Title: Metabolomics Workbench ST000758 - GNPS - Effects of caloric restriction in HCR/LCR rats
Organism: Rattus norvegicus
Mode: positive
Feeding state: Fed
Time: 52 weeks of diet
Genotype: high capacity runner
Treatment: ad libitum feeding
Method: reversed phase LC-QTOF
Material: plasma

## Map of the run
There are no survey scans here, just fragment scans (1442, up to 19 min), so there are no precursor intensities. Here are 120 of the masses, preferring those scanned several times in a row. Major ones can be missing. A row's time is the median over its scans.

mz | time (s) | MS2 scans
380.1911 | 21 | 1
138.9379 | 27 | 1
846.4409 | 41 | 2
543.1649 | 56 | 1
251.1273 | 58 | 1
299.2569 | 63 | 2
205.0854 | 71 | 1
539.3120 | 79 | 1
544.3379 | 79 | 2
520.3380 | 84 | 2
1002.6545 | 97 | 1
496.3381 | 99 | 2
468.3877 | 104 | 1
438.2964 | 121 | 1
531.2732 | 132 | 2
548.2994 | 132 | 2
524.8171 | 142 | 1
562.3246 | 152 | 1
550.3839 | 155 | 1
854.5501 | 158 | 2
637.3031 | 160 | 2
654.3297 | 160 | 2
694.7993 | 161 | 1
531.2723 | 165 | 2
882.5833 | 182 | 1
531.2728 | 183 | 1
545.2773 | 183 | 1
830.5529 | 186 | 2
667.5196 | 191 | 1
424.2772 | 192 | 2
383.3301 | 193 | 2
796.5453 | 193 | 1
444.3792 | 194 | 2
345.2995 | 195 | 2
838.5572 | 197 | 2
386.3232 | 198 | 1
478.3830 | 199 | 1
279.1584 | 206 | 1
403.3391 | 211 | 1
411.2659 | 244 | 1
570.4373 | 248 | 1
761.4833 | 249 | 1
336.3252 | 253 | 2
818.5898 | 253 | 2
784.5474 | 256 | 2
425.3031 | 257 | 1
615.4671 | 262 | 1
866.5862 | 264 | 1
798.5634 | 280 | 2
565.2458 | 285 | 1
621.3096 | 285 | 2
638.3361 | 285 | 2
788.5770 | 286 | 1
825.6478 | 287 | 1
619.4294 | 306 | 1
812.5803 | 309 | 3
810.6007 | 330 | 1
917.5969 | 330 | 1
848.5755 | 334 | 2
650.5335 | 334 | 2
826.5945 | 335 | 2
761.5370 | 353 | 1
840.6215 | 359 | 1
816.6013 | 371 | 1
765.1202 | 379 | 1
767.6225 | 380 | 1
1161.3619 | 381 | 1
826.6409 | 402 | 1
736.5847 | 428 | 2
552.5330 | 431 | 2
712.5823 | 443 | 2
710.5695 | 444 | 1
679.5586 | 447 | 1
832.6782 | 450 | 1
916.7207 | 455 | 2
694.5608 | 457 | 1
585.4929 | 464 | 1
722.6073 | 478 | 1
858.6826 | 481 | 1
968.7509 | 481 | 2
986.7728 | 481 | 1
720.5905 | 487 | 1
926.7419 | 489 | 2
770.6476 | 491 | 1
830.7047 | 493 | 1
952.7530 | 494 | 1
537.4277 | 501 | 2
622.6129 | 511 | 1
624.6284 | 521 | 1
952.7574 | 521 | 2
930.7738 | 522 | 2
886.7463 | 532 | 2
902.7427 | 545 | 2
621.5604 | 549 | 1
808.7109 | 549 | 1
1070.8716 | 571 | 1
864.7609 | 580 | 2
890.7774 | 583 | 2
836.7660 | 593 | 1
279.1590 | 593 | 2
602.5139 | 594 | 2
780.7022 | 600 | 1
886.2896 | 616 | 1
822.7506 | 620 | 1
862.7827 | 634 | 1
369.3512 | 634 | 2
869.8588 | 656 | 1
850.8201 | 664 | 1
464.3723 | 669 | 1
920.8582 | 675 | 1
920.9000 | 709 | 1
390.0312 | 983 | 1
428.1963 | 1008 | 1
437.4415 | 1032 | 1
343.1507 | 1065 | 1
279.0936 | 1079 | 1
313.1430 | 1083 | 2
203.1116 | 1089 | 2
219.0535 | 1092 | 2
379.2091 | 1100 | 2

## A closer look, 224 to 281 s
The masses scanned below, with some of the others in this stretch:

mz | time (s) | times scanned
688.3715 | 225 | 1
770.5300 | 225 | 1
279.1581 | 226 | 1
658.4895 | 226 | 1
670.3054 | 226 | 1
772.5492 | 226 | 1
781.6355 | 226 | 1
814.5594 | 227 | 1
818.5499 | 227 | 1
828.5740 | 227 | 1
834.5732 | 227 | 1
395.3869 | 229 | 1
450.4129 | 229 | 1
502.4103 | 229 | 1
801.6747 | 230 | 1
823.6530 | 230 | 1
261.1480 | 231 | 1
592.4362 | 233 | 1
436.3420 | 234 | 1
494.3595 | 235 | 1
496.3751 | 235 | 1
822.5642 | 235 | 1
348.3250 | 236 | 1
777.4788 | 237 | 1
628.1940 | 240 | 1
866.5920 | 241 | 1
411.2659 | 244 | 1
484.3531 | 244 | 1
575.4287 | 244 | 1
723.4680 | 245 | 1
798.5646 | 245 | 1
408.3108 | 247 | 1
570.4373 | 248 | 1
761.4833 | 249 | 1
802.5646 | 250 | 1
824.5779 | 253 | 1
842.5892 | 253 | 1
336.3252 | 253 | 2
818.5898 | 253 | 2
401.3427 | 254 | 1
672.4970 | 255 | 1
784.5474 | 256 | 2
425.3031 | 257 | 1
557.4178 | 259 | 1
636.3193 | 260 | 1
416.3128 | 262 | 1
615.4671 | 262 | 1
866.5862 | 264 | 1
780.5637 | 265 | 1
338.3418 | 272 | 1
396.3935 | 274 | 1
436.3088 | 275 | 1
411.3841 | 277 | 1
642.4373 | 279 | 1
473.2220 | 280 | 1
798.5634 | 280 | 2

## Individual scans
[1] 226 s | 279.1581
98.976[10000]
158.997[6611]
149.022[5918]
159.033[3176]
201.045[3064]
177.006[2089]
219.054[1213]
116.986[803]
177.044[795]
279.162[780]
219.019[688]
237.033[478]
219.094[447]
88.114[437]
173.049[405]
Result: Reads as calcium adduct ion (CaC10H27N2O4+). Confidence 0.73.

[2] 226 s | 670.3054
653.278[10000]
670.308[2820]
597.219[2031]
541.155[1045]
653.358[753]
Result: Precursor loses NH3 to 653.278.

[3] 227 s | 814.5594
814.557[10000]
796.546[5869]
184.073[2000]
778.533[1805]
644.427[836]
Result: Tentative composition C44H81NO10P+. Confidence 0.83. Class: Glycerophospholipids.
Peak assignments:
- 184.073: C5H15NO4P+
- 644.427: C34H63NO8P+
- 778.533: C44H77NO8P+ (2 H2O lost)
- 796.546: C44H79NO9P+ (H2O lost)
- 814.557: C44H81NO10P+ precursor

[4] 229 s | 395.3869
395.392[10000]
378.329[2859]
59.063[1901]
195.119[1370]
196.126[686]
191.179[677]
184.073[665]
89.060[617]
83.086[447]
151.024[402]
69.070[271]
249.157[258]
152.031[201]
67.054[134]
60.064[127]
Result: Fragments with one fitting formula: 89.060 C4H9O2+, 83.086 C6H11+, 69.070 C5H9+.

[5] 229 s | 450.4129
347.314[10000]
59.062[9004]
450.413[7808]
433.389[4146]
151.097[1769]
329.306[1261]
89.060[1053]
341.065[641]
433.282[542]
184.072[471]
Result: Tentative composition C25H56NO5+. Confidence 0.61.
Peak assignments:
- 151.097: C6H15O4+
- 347.314: C20H43O4+
- 433.389: C25H53O5+ (NH3 lost)
- 450.413: C25H56NO5+ precursor

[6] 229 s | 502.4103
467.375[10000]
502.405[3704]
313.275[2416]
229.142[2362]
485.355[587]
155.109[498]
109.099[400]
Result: Tentative composition C28H56NO6+.
Peak assignments:
- 229.142: C12H21O4+
- 313.275: C19H37O3+
- 467.375: C28H51O5+ (H2O + NH3 lost)
- 502.405: C28H56NO6+ precursor

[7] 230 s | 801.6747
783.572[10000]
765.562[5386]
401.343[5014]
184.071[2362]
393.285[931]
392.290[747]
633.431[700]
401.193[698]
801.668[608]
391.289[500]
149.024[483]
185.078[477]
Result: Tentative composition C54H89O4+. Another ion of the same compound would help confirm this.

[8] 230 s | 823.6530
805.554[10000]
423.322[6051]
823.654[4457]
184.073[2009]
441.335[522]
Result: Tentative composition C54H88NaO4+.

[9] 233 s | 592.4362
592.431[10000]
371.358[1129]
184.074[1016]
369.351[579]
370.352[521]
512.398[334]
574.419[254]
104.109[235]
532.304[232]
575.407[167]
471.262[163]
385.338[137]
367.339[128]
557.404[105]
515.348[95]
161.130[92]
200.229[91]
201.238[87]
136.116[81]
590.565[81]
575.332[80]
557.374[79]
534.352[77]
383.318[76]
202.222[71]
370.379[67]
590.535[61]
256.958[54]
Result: Tentative composition C31H63NO7P+.

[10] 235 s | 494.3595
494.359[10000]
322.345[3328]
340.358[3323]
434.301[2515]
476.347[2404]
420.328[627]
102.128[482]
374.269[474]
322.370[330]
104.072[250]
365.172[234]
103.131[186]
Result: Likely the lipid LPE O-20:1 (C25H52NO6P, [M+H]+). Confidence 0.87.
Peak assignments:
- 102.128: C6H16N+
- 322.345: C22H44N+
- 340.358: C22H46NO+
- 434.301: C22H45NO5P+ (C3H8O lost)
- 476.347: C25H51NO5P+ (H2O lost)
- 494.359: C25H53NO6P+ precursor

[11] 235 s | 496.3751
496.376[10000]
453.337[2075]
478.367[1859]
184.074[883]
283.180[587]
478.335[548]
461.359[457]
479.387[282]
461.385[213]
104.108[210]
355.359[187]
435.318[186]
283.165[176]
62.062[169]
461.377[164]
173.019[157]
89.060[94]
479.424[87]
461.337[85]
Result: Tentative composition C25H55NO6P+. A better scan would help confirm this. Confidence 0.78.
Peak assignments:
- 184.074: C5H15NO4P+
- 283.165: C12H28O5P+
- 453.337: C23H50O6P+ (C2H5N lost)
- 461.337: C25H50O5P+ (H2O + NH3 lost)
- 478.367: C25H53NO5P+ (H2O lost)
- 496.376: C25H55NO6P+ precursor

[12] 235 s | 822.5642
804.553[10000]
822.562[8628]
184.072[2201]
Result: Likely the lipid PC 38:6;O (C46H80NO9P, [M+H]+). Confidence 0.83.
Peak assignments:
- 184.072: C5H15NO4P+
- 804.553: C46H79NO8P+ (H2O lost)
- 822.562: C46H81NO9P+ precursor

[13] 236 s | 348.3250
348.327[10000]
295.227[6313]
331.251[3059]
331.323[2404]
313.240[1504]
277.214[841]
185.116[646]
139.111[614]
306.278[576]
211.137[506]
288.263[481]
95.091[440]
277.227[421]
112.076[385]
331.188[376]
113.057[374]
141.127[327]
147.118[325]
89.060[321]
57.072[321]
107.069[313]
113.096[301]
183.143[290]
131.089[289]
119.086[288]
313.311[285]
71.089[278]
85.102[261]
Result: Tentative composition C23H42NO+. This spectrum alone may not be enough to confirm it.

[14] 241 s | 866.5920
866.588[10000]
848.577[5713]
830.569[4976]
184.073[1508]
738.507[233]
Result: A weak lead: PC 40:6;O2, C48H84NO10P, [M+H]+. Confidence 0.59.
Peak assignments:
- 184.073: C5H15NO4P+
- 738.507: C41H73NO8P+
- 830.569: C48H81NO8P+ (2 H2O lost)
- 848.577: C48H83NO9P+ (H2O lost)
- 866.588: C48H85NO10P+ precursor

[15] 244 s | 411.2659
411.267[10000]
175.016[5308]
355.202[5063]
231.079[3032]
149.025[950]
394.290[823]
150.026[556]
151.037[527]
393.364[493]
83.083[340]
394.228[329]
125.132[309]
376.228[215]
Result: Tentative composition C23H40O4P+. Confidence 0.57.
Ranked candidates for C23H39O4P [M+H]+:
- CCCCOP(=O)(OCCCC)Oc1ccc(C2CCC(CCC)CC2)cc1 (in silico): 0.15
- something else: 0.85
Peak assignments:
- 125.132: C9H17+
- 175.016: C6H8O4P+
- 231.079: C10H16O4P+
- 355.202: C19H32O4P+ (C4H8 lost)
- 411.267: C23H40O4P+ precursor

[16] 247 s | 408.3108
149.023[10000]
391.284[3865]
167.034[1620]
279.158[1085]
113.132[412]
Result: Ion C24H42NO4+, likely [M+NH4]+ of C24H38O4; structure open. Confidence 0.87.
Peak assignments:
- 113.132: C8H17+
- 149.023: C8H5O3+
- 167.034: C8H7O4+
- 279.158: C16H23O4+
- 391.284: C24H39O4+ (NH3 lost)

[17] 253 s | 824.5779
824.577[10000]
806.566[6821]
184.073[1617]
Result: Tentative composition C46H83NO9P+. Confidence 0.59.
Peak assignments:
- 184.073: C5H15NO4P+
- 806.566: C46H81NO8P+ (H2O lost)
- 824.577: C46H83NO9P+ precursor

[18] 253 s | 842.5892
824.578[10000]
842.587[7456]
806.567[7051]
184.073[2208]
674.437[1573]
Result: Likely the lipid PC 38:4;O2 (C46H84NO10P, [M+H]+). Another ion of the same compound would help confirm this. Confidence 0.73.
Peak assignments:
- 184.073: C5H15NO4P+
- 674.437: C35H65NO9P+
- 806.567: C46H81NO8P+ (2 H2O lost)
- 824.578: C46H83NO9P+ (H2O lost)
- 842.587: C46H85NO10P+ precursor

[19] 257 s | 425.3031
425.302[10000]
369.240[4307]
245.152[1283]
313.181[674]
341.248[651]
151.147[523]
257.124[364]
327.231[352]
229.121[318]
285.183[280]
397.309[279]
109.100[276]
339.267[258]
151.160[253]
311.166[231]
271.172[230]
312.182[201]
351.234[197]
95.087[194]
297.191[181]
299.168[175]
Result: Tentative composition C28H41O3+. Confidence 0.87.
Peak assignments:
- 109.100: C8H13+
- 229.121: C15H17O2+
- 245.152: C16H21O2+
- 285.183: C19H25O2+
- 311.166: C20H23O3+
- 313.181: C20H25O3+
- 327.231: C22H31O2+ (C6H10O lost)
- 339.267: C24H35O+ (C4H6O2 lost)
- 341.248: C23H33O2+ (C5H8O lost)
- 351.234: C24H31O2+ (C4H10O lost)
- 369.240: C24H33O3+ (C4H8 lost)
- 397.309: C27H41O2+ (CO lost)
- 425.302: C28H41O3+ precursor

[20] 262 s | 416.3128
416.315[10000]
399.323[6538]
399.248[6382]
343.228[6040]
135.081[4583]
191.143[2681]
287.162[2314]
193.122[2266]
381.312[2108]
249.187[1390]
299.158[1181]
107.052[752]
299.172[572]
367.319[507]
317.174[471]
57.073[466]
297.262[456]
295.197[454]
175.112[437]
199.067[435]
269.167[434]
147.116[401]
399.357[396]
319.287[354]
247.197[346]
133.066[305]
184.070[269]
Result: Tentative composition C26H42NO3+. A better scan would help confirm this.

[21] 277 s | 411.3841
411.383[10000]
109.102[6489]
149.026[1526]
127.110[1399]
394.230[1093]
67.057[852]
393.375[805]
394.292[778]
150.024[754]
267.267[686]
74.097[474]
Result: Tentative composition C26H51O3+. A better scan would help confirm this. Confidence 0.74.
Ranked candidates for C26H50O3 [M+H]+:
- 6-(oxiran-2-yl)hexyl octadecanoate, CCCCCCCCCCCCCCCCCC(=O)OCCCCCCC1CO1: 0.07
- 5-(6-oxotridecan-5-yloxy)tridecan-6-one, CCCCCCCC(=O)C(CCCC)OC(CCCC)C(=O)CCCCCCC: 0.03
- something else: 0.90
Peak assignments:
- 109.102: C8H13+
- 267.267: C18H35O+
- 393.375: C26H49O2+ (H2O lost)
- 411.383: C26H51O3+ precursor

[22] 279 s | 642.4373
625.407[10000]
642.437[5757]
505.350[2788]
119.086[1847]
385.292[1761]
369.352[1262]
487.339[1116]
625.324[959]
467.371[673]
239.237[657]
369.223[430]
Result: Fragments with one fitting formula: 119.086 C9H11+.

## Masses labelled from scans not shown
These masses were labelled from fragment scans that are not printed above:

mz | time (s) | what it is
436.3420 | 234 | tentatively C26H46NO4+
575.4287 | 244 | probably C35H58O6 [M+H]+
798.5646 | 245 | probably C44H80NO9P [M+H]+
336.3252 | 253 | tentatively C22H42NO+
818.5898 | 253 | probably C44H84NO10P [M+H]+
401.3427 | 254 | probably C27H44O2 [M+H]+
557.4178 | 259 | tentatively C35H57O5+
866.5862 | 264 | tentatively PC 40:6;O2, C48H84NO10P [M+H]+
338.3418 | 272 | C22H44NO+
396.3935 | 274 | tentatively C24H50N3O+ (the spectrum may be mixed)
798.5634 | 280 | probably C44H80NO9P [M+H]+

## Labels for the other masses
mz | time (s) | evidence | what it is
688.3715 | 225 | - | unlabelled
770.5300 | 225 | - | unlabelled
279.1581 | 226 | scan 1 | probably a calcium adduct ion
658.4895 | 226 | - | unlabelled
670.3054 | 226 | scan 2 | unlabelled
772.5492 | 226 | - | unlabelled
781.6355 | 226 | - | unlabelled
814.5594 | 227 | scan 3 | tentatively C44H81NO10P+
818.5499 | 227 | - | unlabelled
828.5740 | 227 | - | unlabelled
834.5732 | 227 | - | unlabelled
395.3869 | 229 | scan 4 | unlabelled
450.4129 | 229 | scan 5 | tentatively C25H56NO5+
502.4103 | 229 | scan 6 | tentatively C28H56NO6+
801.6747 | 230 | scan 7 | tentatively C54H89O4+
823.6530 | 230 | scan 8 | tentatively C54H88NaO4+
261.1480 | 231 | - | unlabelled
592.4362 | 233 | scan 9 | tentatively C31H63NO7P+
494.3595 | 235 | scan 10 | likely LPE O-20:1, C25H52NO6P [M+H]+
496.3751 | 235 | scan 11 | tentatively C25H55NO6P+
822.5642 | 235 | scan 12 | likely PC 38:6;O, C46H80NO9P [M+H]+
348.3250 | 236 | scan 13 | tentatively C23H42NO+
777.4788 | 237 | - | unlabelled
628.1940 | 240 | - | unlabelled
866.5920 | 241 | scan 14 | tentatively PC 40:6;O2, C48H84NO10P [M+H]+
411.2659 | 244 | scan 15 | tentatively C23H40O4P+
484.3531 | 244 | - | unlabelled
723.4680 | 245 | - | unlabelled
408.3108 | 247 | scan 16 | probably C24H38O4 [M+NH4]+
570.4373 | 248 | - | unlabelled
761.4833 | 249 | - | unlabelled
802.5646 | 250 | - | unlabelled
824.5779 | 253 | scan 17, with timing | probably [M+H-H2O]+ of the molecule that gives 842.5892 (likely PC 38:4;O2)
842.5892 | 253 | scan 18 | likely PC 38:4;O2, C46H84NO10P [M+H]+
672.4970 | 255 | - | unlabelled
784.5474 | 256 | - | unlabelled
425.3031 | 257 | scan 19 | tentatively C28H41O3+
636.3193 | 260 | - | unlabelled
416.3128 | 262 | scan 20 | tentatively C26H42NO3+
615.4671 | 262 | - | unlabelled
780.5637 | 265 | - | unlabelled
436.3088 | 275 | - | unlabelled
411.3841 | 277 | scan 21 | tentatively C26H51O3+
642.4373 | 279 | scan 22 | unlabelled
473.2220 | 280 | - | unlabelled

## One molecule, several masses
- At 253 s, 2 masses probably come from one molecule, likely PC 38:4;O2 (C46H84NO10P): 842.5892 [M+H]+ and 824.5779 [M+H-H2O]+.